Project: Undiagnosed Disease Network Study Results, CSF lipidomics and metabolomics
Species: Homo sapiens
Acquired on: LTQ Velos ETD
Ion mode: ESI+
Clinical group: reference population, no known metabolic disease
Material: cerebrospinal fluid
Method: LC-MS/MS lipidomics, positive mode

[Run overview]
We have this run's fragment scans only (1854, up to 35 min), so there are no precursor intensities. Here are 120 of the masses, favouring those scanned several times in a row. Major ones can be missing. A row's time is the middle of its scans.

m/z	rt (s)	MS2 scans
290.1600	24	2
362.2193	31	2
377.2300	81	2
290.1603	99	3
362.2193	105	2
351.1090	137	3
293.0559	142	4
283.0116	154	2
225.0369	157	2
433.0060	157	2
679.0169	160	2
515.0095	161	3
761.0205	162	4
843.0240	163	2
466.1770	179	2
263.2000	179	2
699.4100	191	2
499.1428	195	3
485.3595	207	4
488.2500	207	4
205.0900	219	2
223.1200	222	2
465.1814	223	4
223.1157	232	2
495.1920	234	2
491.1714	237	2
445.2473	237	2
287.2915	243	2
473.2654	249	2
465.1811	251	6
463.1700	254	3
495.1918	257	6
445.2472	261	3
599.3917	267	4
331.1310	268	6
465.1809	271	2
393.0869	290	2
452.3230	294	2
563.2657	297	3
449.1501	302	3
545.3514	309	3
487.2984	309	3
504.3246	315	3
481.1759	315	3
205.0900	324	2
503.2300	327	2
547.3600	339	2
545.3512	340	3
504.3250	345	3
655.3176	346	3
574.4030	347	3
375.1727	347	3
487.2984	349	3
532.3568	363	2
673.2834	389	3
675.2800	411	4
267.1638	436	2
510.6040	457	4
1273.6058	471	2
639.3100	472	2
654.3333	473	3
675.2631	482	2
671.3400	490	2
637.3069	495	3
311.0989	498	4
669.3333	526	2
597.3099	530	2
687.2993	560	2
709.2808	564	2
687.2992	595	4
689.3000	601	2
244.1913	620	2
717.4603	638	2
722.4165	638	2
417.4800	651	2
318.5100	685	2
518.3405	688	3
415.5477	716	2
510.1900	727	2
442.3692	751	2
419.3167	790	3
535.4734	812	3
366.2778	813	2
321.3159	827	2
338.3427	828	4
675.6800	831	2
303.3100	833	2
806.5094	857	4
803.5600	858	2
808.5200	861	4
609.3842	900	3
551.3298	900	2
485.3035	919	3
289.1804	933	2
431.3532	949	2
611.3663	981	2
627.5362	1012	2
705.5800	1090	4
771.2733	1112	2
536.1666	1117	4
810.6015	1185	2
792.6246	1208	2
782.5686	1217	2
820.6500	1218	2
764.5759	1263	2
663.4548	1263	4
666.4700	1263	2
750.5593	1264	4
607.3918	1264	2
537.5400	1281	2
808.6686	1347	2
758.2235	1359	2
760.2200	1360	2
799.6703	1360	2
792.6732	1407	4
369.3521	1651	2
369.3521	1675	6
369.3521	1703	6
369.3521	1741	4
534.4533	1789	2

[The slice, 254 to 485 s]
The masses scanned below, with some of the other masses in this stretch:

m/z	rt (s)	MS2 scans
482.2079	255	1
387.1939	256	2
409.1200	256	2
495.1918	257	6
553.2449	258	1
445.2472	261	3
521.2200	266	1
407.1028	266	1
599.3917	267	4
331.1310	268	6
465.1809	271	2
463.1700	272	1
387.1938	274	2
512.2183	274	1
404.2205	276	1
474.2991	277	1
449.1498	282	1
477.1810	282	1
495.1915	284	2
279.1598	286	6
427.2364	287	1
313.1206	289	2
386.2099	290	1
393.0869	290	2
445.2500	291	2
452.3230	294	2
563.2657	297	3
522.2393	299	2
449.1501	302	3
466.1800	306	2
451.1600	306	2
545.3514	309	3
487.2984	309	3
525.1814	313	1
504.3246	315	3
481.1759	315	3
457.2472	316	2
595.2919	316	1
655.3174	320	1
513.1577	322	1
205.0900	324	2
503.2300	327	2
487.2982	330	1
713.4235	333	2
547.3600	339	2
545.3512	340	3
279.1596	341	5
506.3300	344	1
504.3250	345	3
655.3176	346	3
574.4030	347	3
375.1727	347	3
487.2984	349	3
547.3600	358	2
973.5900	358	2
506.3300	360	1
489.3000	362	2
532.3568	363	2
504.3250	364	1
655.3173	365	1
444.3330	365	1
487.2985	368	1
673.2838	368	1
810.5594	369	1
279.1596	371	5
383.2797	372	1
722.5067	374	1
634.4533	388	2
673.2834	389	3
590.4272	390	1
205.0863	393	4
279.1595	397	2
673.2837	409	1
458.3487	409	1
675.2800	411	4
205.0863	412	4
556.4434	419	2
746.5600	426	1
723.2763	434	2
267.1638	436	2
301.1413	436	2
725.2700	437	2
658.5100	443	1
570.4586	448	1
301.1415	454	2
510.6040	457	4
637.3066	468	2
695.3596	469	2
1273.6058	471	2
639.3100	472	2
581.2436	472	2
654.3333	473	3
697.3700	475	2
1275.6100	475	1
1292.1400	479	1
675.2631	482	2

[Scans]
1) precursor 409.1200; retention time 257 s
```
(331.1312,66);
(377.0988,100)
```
Reads as metal adduct ion. A better scan would help confirm this.

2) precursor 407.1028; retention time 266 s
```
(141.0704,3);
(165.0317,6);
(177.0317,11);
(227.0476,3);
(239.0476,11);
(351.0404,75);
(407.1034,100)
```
Best ion formula, uncertain: C16H25O8P2+.
Ranked candidates for C16H24O8P2 [M+H]+: COP1(=O)OCC2(CO1)COP(=O)(Oc1ccc(C(C)(C)C)cc1)OC2 (in silico) 14%; other 86%
Peak formulas, by exact mass: 141.0704 C11H9+; 165.0317 C5H10O4P+; 177.0317 C6H10O4P+; 227.0476 C10H12O4P+; 239.0476 C11H12O4P+; 351.0404 C12H17O8P2+ (C4H8 lost); 407.1034 precursor

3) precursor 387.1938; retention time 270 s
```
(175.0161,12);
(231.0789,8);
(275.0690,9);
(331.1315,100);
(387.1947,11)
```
Best ion formula, uncertain: C22H23N6O+. This ion alone may not settle the call.
Peak formulas, by exact mass: 331.1315 C18H15N6O+ (C4H8 lost); 387.1947 precursor

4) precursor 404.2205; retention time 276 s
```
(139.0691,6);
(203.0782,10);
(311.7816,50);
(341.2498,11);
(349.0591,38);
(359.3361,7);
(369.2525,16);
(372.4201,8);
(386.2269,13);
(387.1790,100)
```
Best ion formula, uncertain: C22H26N7O+. A better scan would help confirm this.

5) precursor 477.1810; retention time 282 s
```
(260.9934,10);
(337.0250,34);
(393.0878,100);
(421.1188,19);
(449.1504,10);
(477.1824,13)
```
Precursor loses C2H4 to 449.1504, C4H8 to 421.1188. Candidate ion formulas, none certain: C21H35O8P2+ 0.37; C22H29N4O6S+ 0.20.

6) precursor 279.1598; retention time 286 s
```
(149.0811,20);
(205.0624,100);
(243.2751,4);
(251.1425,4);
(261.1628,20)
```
Ion formula C16H23O4+; adduct and structure open. A better scan would help confirm this. Some main peaks are unassigned, so the spectrum may be mixed.

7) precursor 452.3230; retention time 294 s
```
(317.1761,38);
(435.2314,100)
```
Ion formula C22H46NO8+; adduct and structure open. A better scan would help confirm this. Some main peaks are unassigned, so the spectrum may be mixed.

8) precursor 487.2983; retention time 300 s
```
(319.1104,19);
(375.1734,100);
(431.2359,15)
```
Tentatively CC(C)(C)c1cc2c(c(C(C)(C)C)c1)OP(=O)(O)Oc1c(cc(C(C)(C)C)cc1C(C)(C)C)C2 (C29H43O4P, [M+H]+). Class: Organic phosphoric acids and derivatives.
Ranked candidates for C29H43O4P [M+H]+: CC(C)(C)c1cc2c(c(C(C)(C)C)c1)OP(=O)(O)Oc1c(cc(C(C)(C)C)cc1C(C)(C)C)C2 53%; CC(C)(C)c1ccc2c(C(C)(C)C)c1Cc1c(C(C)(C)C)ccc(c1C(C)(C)C)OP(=O)(O)O2 4%; COP1(=O)Oc2c(cc(C(C)(C)C)cc2C(C)(C)C)-c2cc(C(C)(C)C)cc(C(C)(C)C)c2O1 4%; CC(C)(C)c1cc2c(c(C(C)(C)C)c1)Cc1c(cc(C(C)(C)C)cc1C(C)(C)C)OP(=O)(O)O2 4%; other 35%
Peak formulas, by exact mass: 319.1104 C17H20O4P+; 375.1734 C21H28O4P+; 431.2359 C25H36O4P+ (C4H8 lost)

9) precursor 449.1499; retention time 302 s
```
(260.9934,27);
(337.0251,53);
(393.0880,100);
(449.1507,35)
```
Precursor loses C4H8 to 393.0880. Candidate ion formulas, none certain: C19H31O8P2+ 0.35; C24H27NaO5P+ 0.08.

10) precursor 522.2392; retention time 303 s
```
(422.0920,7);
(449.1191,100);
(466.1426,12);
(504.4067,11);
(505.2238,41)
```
Best ion formula, uncertain: C32H32N3O4+. A better scan would help confirm this. Some main peaks are unassigned, so the spectrum may be mixed.

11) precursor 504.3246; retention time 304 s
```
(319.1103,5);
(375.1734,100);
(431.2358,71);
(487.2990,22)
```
Best ion formula, uncertain: C29H47NO4P+.
Ranked candidates for C29H43O4P [M+NH4]+: CC(C)(C)c1cc2c(c(C(C)(C)C)c1)OP(=O)(O)Oc1c(cc(C(C)(C)C)cc1C(C)(C)C)C2 47%; other 53%
Peak formulas, by exact mass: 319.1103 C17H20O4P+; 375.1734 C21H28O4P+; 431.2358 C25H36O4P+ (C4H11N lost); 487.2990 C29H44O4P+ (NH3 lost)

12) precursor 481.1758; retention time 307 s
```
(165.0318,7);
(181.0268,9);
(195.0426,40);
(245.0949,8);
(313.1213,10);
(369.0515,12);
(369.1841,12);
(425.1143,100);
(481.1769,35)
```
Candidate ion formulas, none certain: C20H35O9P2+ 0.39; C25H31NaO6P+ 0.18.

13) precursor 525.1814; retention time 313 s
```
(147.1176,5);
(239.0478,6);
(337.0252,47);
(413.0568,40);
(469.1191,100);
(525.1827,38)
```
Best ion formula, uncertain: C25H35O8P2+.
Ranked candidates for C25H34O8P2 [M+H]+: CC(C)(C)c1ccc(OP2(=O)OCC3(COP(=O)(Oc4ccccc4)OC3)CO2)c(C(C)(C)C)c1 (in silico) 13%; other 87%
Peak formulas, by exact mass: 147.1176 C11H15+; 239.0478 C11H12O4P+; 337.0252 C11H15O8P2+; 413.0568 C17H19O8P2+; 469.1191 C21H27O8P2+ (C4H8 lost); 525.1827 precursor

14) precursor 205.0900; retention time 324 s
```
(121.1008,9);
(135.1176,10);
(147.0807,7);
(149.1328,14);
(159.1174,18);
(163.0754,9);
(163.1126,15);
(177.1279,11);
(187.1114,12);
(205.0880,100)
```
No annotation.

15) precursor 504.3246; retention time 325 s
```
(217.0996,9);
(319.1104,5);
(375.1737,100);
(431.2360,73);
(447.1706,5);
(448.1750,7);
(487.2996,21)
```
Best ion formula, uncertain: C29H47NO4P+.
Ranked candidates for C29H43O4P [M+NH4]+: CC(C)(C)c1cc2c(c(C(C)(C)C)c1)OP(=O)(O)Oc1c(cc(C(C)(C)C)cc1C(C)(C)C)C2 47%; other 53%
Peak formulas, by exact mass: 217.0996 C10H18O3P+; 319.1104 C17H20O4P+; 375.1737 C21H28O4P+; 431.2360 C25H36O4P+ (C4H11N lost); 487.2996 C29H44O4P+ (NH3 lost)

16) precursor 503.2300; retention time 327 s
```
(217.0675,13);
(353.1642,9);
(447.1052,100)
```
Best ion formula, uncertain: C28H31N4O5+. A better scan would help confirm this. Some main peaks are unassigned, so the spectrum may be mixed.

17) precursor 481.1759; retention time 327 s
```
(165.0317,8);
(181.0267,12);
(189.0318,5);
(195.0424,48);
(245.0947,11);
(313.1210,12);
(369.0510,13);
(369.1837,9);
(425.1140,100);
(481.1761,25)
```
Precursor loses C4H8 to 425.1140. Candidate ion formulas, none certain: C25H31NaO6P+ 0.18.

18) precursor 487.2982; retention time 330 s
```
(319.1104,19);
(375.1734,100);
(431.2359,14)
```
Tentatively CC(C)(C)c1cc2c(c(C(C)(C)C)c1)OP(=O)(O)Oc1c(cc(C(C)(C)C)cc1C(C)(C)C)C2 (C29H43O4P, [M+H]+). Class: Organic phosphoric acids and derivatives.
Ranked candidates for C29H43O4P [M+H]+: CC(C)(C)c1cc2c(c(C(C)(C)C)c1)OP(=O)(O)Oc1c(cc(C(C)(C)C)cc1C(C)(C)C)C2 54%; CC(C)(C)c1ccc2c(C(C)(C)C)c1Cc1c(C(C)(C)C)ccc(c1C(C)(C)C)OP(=O)(O)O2 4%; COP1(=O)Oc2c(cc(C(C)(C)C)cc2C(C)(C)C)-c2cc(C(C)(C)C)cc(C(C)(C)C)c2O1 4%; CC(C)(C)c1cc2c(c(C(C)(C)C)c1)Cc1c(cc(C(C)(C)C)cc1C(C)(C)C)OP(=O)(O)O2 4%; other 34%
Peak formulas, by exact mass: 319.1104 C17H20O4P+; 375.1734 C21H28O4P+; 431.2359 C25H36O4P+ (C4H8 lost)

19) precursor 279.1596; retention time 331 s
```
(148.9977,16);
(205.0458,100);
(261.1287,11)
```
Ion formula C16H23O4+; adduct and structure open. A better scan would help confirm this. Some main peaks are unassigned, so the spectrum may be mixed.

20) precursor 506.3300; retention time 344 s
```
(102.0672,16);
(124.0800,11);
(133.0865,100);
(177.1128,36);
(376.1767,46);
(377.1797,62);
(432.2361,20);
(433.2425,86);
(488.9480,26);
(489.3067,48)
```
Low-mass fragments fit 133.0865 C6H13O3+. Possible markers: 133.0865 (polyethylene glycol unit). Candidate ion formulas, none certain: C29H48NO4S+ 0.17.

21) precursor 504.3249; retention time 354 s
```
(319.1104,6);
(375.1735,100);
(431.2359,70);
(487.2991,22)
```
Best ion formula, uncertain: C29H47NO4P+.
Ranked candidates for C29H43O4P [M+NH4]+: CC(C)(C)c1cc2c(c(C(C)(C)C)c1)OP(=O)(O)Oc1c(cc(C(C)(C)C)cc1C(C)(C)C)C2 47%; other 53%
Peak formulas, by exact mass: 319.1104 C17H20O4P+; 375.1735 C21H28O4P+; 431.2359 C25H36O4P+ (C4H11N lost); 487.2991 C29H44O4P+ (NH3 lost)

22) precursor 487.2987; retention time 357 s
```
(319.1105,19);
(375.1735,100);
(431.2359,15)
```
Tentatively CC(C)(C)c1cc2c(c(C(C)(C)C)c1)OP(=O)(O)Oc1c(cc(C(C)(C)C)cc1C(C)(C)C)C2 (C29H43O4P, [M+H]+). Class: Organic phosphoric acids and derivatives.
Ranked candidates for C29H43O4P [M+H]+: CC(C)(C)c1cc2c(c(C(C)(C)C)c1)OP(=O)(O)Oc1c(cc(C(C)(C)C)cc1C(C)(C)C)C2 54%; CC(C)(C)c1ccc2c(C(C)(C)C)c1Cc1c(C(C)(C)C)ccc(c1C(C)(C)C)OP(=O)(O)O2 4%; COP1(=O)Oc2c(cc(C(C)(C)C)cc2C(C)(C)C)-c2cc(C(C)(C)C)cc(C(C)(C)C)c2O1 4%; CC(C)(C)c1cc2c(c(C(C)(C)C)c1)Cc1c(cc(C(C)(C)C)cc1C(C)(C)C)OP(=O)(O)O2 4%; other 34%
Peak formulas, by exact mass: 319.1105 C17H20O4P+; 375.1735 C21H28O4P+; 431.2359 C25H36O4P+ (C4H8 lost)

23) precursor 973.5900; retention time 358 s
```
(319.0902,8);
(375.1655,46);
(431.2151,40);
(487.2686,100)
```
Best ion formula, uncertain: C58H87O8P2+. A better scan would help confirm this.

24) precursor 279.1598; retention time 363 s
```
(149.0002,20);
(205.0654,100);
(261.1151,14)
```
Ion formula C16H23O4+; adduct and structure open. A better scan would help confirm this. Some main peaks are unassigned, so the spectrum may be mixed.

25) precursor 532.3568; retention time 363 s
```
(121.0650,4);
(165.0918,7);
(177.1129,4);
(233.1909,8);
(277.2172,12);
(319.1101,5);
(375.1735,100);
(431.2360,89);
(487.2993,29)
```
Precursor loses C2H7N to 487.2993. Candidate ion formulas, none certain: C31H51NO4P+ 0.54. If right, neutral C31H50NO4P, [M+H]+. Assuming C31H51NO4P+: assigned ions: 487.2993 C29H44O4P+, 431.2360 C25H36O4P+, 375.1735 C21H28O4P+, 319.1101 C17H20O4P+, 233.1909 C16H25O+, 121.0650 C8H9O+.

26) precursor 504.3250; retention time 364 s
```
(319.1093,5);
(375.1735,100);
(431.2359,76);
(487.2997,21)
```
Best ion formula, uncertain: C29H47NO4P+.
Ranked candidates for C29H43O4P [M+NH4]+: CC(C)(C)c1cc2c(c(C(C)(C)C)c1)OP(=O)(O)Oc1c(cc(C(C)(C)C)cc1C(C)(C)C)C2 47%; other 53%
Peak formulas, by exact mass: 319.1093 C17H20O4P+; 375.1735 C21H28O4P+; 431.2359 C25H36O4P+ (C4H11N lost); 487.2997 C29H44O4P+ (NH3 lost)

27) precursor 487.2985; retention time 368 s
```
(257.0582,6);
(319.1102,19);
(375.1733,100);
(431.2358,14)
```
Tentatively CC(C)(C)c1cc2c(c(C(C)(C)C)c1)OP(=O)(O)Oc1c(cc(C(C)(C)C)cc1C(C)(C)C)C2 (C29H43O4P, [M+H]+). Class: Organic phosphoric acids and derivatives.
Ranked candidates for C29H43O4P [M+H]+: CC(C)(C)c1cc2c(c(C(C)(C)C)c1)OP(=O)(O)Oc1c(cc(C(C)(C)C)cc1C(C)(C)C)C2 53%; CC(C)(C)c1ccc2c(C(C)(C)C)c1Cc1c(C(C)(C)C)ccc(c1C(C)(C)C)OP(=O)(O)O2 4%; COP1(=O)Oc2c(cc(C(C)(C)C)cc2C(C)(C)C)-c2cc(C(C)(C)C)cc(C(C)(C)C)c2O1 4%; CC(C)(C)c1cc2c(c(C(C)(C)C)c1)Cc1c(cc(C(C)(C)C)cc1C(C)(C)C)OP(=O)(O)O2 4%; other 35%
Peak formulas, by exact mass: 319.1102 C17H20O4P+; 375.1733 C21H28O4P+; 431.2358 C25H36O4P+ (C4H8 lost)

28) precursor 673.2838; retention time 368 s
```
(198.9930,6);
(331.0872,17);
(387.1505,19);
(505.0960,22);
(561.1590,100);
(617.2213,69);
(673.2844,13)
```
Precursor loses C4H8 to 617.2213. Candidate ion formulas, none certain: C33H46NaO13+ 0.57. If right, neutral C33H46O13, [M+Na]+. Assuming C33H46NaO13+: peaks explained: 617.2213 C29H38NaO13+, 561.1590 C25H30NaO13+, 505.0960 C21H22NaO13+, 387.1505 C14H27O12+, 331.0872 C10H19O12+.

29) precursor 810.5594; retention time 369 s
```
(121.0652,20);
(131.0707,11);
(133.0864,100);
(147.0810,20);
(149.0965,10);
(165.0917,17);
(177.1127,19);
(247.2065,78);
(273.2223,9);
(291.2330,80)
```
Tentatively CCCCCCCCCc1ccc(OCCOCCOCCOCCOCCOCCOCCOCCOCCOCCOCCOCCOCCO)cc1 or a related isomer (C41H76O14, [M+NH4]+). Class: Phenol ethers.
Ranked candidates for C41H76O14 [M+NH4]+: CCCCCCCCCc1ccc(OCCOCCOCCOCCOCCOCCOCCOCCOCCOCCOCCOCCOCCO)cc1 38%; CCC(C)CCC(CC)c1ccc(OCCOCCOCCOCCOCCOCCOCCOCCOCCOCCOCCOCCOCCO)cc1 6%; CCCCCCC(C)(C)c1ccc(OCCOCCOCCOCCOCCOCCOCCOCCOCCOCCOCCOCCOCCO)cc1 5%; CCCCCC(C)(CC)c1ccc(OCCOCCOCCOCCOCCOCCOCCOCCOCCOCCOCCOCCOCCO)cc1 4%; other 47%
Peak formulas, by exact mass: 121.0652 C8H9O+; 131.0707 C6H11O3+; 133.0864 C6H13O3+; 147.0810 C10H11O+; 149.0965 C10H13O+; 165.0917 C10H13O2+; 177.1127 C8H17O4+; 247.2065 C17H27O+; 273.2223 C19H29O+; 291.2330 C19H31O2+

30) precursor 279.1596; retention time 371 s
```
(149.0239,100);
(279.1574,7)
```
Tentatively Dibutyl phthalate, CCCCOC(=O)c1ccccc1C(=O)OCCCC or a related isomer (C16H22O4, [M+H]+). Class: Benzene and substituted derivatives.
Peak formulas, by exact mass: 149.0239 C8H5O3+; 279.1574 precursor

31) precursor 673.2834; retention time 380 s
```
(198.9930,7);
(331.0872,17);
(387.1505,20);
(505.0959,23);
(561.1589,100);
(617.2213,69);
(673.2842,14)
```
Precursor loses C4H8 to 617.2213. Candidate ion formulas, none certain: C33H46NaO13+ 0.26.

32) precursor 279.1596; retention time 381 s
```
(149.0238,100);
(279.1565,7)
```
Tentatively Dibutyl phthalate, CCCCOC(=O)c1ccccc1C(=O)OCCCC or a related isomer (C16H22O4, [M+H]+). Class: Benzene and substituted derivatives.
Peak formulas, by exact mass: 149.0238 C8H5O3+; 279.1565 precursor

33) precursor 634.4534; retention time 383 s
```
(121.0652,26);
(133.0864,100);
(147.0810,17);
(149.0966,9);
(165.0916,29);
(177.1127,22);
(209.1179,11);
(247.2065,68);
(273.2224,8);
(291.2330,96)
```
Tentatively Nonoxynol-9, CCCCCCCCCc1ccc(OCCOCCOCCOCCOCCOCCOCCOCCOCCO)cc1 (C33H60O10, [M+NH4]+). Class: Phenol ethers.
Ranked candidates for C33H60O10 [M+NH4]+: Nonoxynol-9, CCCCCCCCCc1ccc(OCCOCCOCCOCCOCCOCCOCCOCCOCCO)cc1 52%; CCC(C)CCC(CC)c1ccc(OCCOCCOCCOCCOCCOCCOCCOCCOCCO)cc1 7%; CCC(C)CC(C)(CC)c1ccc(OCCOCCOCCOCCOCCOCCOCCOCCOCCO)cc1 6%; CCCCCCC(C)(C)c1ccc(OCCOCCOCCOCCOCCOCCOCCOCCOCCO)cc1 5%; other 30%
Peak formulas, by exact mass: 121.0652 C8H9O+; 133.0864 C6H13O3+; 147.0810 C10H11O+; 149.0966 C10H13O+; 165.0916 C10H13O2+; 177.1127 C8H17O4+; 209.1179 C12H17O3+; 247.2065 C17H27O+; 273.2224 C19H29O+; 291.2330 C19H31O2+

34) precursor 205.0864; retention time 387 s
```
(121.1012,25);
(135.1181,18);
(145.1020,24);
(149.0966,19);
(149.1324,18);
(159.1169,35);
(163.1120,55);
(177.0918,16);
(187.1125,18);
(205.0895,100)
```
Best ion formula, uncertain: C12H13O3+. A better scan would help confirm this.

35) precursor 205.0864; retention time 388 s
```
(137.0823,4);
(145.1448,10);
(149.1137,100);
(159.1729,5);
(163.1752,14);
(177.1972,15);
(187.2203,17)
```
Best ion formula, uncertain: C12H13O3+. A better scan would help confirm this. Some main peaks are unassigned, so the spectrum may be mixed.

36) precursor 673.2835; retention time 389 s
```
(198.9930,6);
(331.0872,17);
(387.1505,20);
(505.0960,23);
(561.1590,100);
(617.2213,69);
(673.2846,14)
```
Precursor loses C4H8 to 617.2213. Candidate ion formulas, none certain: C33H46NaO13+ 0.29.

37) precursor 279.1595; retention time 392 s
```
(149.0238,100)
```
Likely formula C16H22O4 ([M+H]+, ion C16H23O4+). Class: Benzene and substituted derivatives.
Peak formulas, by exact mass: 149.0238 C8H5O3+

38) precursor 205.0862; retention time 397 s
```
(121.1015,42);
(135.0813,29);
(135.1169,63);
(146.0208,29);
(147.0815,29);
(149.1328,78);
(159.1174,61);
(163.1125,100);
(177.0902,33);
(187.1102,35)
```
Best ion formula, uncertain: C12H13O3+. A better scan would help confirm this.

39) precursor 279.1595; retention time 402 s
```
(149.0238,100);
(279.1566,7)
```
Tentatively Dibutyl phthalate, CCCCOC(=O)c1ccccc1C(=O)OCCCC or a related isomer (C16H22O4, [M+H]+). Class: Benzene and substituted derivatives.
Peak formulas, by exact mass: 149.0238 C8H5O3+; 279.1566 precursor

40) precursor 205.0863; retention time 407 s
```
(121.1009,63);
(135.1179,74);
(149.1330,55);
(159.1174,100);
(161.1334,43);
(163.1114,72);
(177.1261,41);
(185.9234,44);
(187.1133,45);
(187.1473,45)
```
Best ion formula, uncertain: C12H13O3+. A better scan would help confirm this.

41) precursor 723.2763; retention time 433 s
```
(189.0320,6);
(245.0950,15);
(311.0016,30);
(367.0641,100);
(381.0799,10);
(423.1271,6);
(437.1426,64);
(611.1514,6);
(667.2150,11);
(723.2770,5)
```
Precursor loses C4H8 to 667.2150. Candidate ion formulas, none certain: C33H49NaO14P+ 0.34.

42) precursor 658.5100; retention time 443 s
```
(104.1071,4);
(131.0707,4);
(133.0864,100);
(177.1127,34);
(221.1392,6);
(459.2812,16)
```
Likely formula C33H68O11 ([M+NH4]+, ion C33H72NO11+).
Ranked candidates for C33H68O11 [M+NH4]+: CCCCCCCCCCCC(C)OCCOCCOCCOCCOCCOCCOCCOCCOCCOCCO 13%; C13-Alcohol-10-ethoxylate, CCCCCCCCCCCCCOCCOCCOCCOCCOCCOCCOCCOCCOCCOCCO 11%; other 76%
Peak formulas, by exact mass: 131.0707 C6H11O3+; 133.0864 C6H13O3+; 177.1127 C8H17O4+; 221.1392 C10H21O5+; 459.2812 C20H43O11+

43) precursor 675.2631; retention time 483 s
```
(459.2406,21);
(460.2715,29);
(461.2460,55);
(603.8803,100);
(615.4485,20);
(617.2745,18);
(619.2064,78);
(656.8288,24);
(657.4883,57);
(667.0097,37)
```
Best ion formula, uncertain: C32H44NaO14+.

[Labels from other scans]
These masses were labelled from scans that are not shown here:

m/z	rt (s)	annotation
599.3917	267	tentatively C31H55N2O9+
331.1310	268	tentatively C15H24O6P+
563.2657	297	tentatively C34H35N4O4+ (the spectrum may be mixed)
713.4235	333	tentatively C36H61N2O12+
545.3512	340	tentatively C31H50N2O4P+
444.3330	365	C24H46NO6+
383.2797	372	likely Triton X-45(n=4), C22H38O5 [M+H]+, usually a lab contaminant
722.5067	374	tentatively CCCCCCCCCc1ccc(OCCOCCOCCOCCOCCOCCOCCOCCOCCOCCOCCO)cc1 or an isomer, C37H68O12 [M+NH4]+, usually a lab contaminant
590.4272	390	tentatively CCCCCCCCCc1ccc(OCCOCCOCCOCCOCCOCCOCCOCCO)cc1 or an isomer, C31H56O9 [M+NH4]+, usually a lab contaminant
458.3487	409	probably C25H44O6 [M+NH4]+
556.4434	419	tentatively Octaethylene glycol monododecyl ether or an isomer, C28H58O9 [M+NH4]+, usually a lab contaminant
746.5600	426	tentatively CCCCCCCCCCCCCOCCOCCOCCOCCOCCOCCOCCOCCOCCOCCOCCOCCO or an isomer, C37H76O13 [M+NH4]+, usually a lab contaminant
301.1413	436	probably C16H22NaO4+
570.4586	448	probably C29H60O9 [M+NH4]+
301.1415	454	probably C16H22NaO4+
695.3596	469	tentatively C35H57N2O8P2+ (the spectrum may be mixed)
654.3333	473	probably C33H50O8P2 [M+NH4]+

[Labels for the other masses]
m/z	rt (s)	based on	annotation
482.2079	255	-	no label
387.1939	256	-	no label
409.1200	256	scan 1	probably a metal adduct ion
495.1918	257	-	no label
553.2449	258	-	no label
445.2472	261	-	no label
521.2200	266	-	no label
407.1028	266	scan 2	tentatively C16H25O8P2+
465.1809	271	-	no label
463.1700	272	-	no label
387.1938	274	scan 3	tentatively C22H23N6O+
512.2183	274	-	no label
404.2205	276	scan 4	tentatively C22H26N7O+
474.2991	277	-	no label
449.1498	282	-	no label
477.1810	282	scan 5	no label
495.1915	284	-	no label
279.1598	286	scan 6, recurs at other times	probably C16H23O4+ (the spectrum may be mixed) (perhaps background, or a peak's tail)
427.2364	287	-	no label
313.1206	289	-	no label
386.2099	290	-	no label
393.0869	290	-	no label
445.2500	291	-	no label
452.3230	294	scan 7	probably C22H46NO8+ (the spectrum may be mixed)
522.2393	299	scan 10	tentatively C32H32N3O4+ (the spectrum may be mixed)
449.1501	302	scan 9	no label
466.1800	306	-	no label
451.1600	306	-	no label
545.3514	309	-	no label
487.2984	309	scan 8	tentatively CC(C)(C)c1cc2c(c(C(C)(C)C)c1)OP(=O)(O)Oc1c(cc(C(C)(C)C)cc1C(C)(C)C)C2, C29H43O4P [M+H]+, usually a lab contaminant
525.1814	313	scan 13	tentatively C25H35O8P2+
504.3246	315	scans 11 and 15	tentatively C29H47NO4P+
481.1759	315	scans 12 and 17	no label
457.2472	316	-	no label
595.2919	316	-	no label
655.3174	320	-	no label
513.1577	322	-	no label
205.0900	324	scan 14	no label
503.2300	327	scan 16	tentatively C28H31N4O5+ (the spectrum may be mixed)
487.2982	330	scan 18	tentatively CC(C)(C)c1cc2c(c(C(C)(C)C)c1)OP(=O)(O)Oc1c(cc(C(C)(C)C)cc1C(C)(C)C)C2, C29H43O4P [M+H]+, usually a lab contaminant
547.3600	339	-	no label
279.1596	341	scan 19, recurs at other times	probably C16H23O4+ (the spectrum may be mixed) (perhaps background, or a peak's tail)
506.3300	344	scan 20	no label
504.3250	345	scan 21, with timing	probably [M+NH4]+ of the molecule that gives 487.2984 (C29H43O4P), usually a lab contaminant
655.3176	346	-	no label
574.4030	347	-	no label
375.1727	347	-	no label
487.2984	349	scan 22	tentatively CC(C)(C)c1cc2c(c(C(C)(C)C)c1)OP(=O)(O)Oc1c(cc(C(C)(C)C)cc1C(C)(C)C)C2, C29H43O4P [M+H]+, usually a lab contaminant
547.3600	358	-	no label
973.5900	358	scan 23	tentatively C58H87O8P2+
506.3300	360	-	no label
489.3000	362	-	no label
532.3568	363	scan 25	no label
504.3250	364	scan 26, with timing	probably [M+NH4]+ of the molecule that gives 487.2985 (C29H43O4P), usually a lab contaminant
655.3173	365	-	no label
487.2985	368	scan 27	tentatively CC(C)(C)c1cc2c(c(C(C)(C)C)c1)OP(=O)(O)Oc1c(cc(C(C)(C)C)cc1C(C)(C)C)C2, C29H43O4P [M+H]+, usually a lab contaminant
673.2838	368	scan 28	no label
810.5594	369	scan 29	tentatively CCCCCCCCCc1ccc(OCCOCCOCCOCCOCCOCCOCCOCCOCCOCCOCCOCCOCCO)cc1 or an isomer, C41H76O14 [M+NH4]+, usually a lab contaminant
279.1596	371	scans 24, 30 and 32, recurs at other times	tentatively Dibutyl phthalate or an isomer, C16H22O4 [M+H]+, usually a lab contaminant (perhaps background, or a peak's tail)
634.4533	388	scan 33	tentatively Nonoxynol-9, C33H60O10 [M+NH4]+, usually a lab contaminant
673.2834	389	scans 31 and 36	no label
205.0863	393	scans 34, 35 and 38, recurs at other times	tentatively C12H13O3+ (perhaps background, or a peak's tail)
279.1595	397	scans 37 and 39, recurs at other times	tentatively Dibutyl phthalate or an isomer, C16H22O4 [M+H]+, usually a lab contaminant (perhaps background, or a peak's tail)
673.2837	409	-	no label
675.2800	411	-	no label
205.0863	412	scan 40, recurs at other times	tentatively C12H13O3+ (perhaps background, or a peak's tail)
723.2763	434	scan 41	no label
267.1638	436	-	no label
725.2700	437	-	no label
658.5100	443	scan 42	probably C33H68O11 [M+NH4]+
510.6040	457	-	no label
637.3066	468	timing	probably [M+H]+ of the molecule that gives 654.3333 (C33H50O8P2)
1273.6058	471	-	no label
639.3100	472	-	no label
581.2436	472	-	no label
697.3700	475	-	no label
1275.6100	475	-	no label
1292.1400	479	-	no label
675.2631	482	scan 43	tentatively C32H44NaO14+

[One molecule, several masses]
- At 349 s, 2 masses probably come from one molecule, tentatively CC(C)(C)c1cc2c(c(C(C)(C)C)c1)OP(=O)(O)Oc1c(cc(C(C)(C)C)cc1C(C)(C)C)C2 (C29H43O4P), usually a lab contaminant: 487.2984 [M+H]+ and 504.3250 [M+NH4]+.
- At 368 s, 2 masses probably come from one molecule, tentatively CC(C)(C)c1cc2c(c(C(C)(C)C)c1)OP(=O)(O)Oc1c(cc(C(C)(C)C)cc1C(C)(C)C)C2 (C29H43O4P), usually a lab contaminant: 487.2985 [M+H]+ and 504.3250 [M+NH4]+.
- At 473 s, 2 masses probably come from one molecule, C33H50O8P2: 654.3333 [M+NH4]+ and 637.3066 [M+H]+.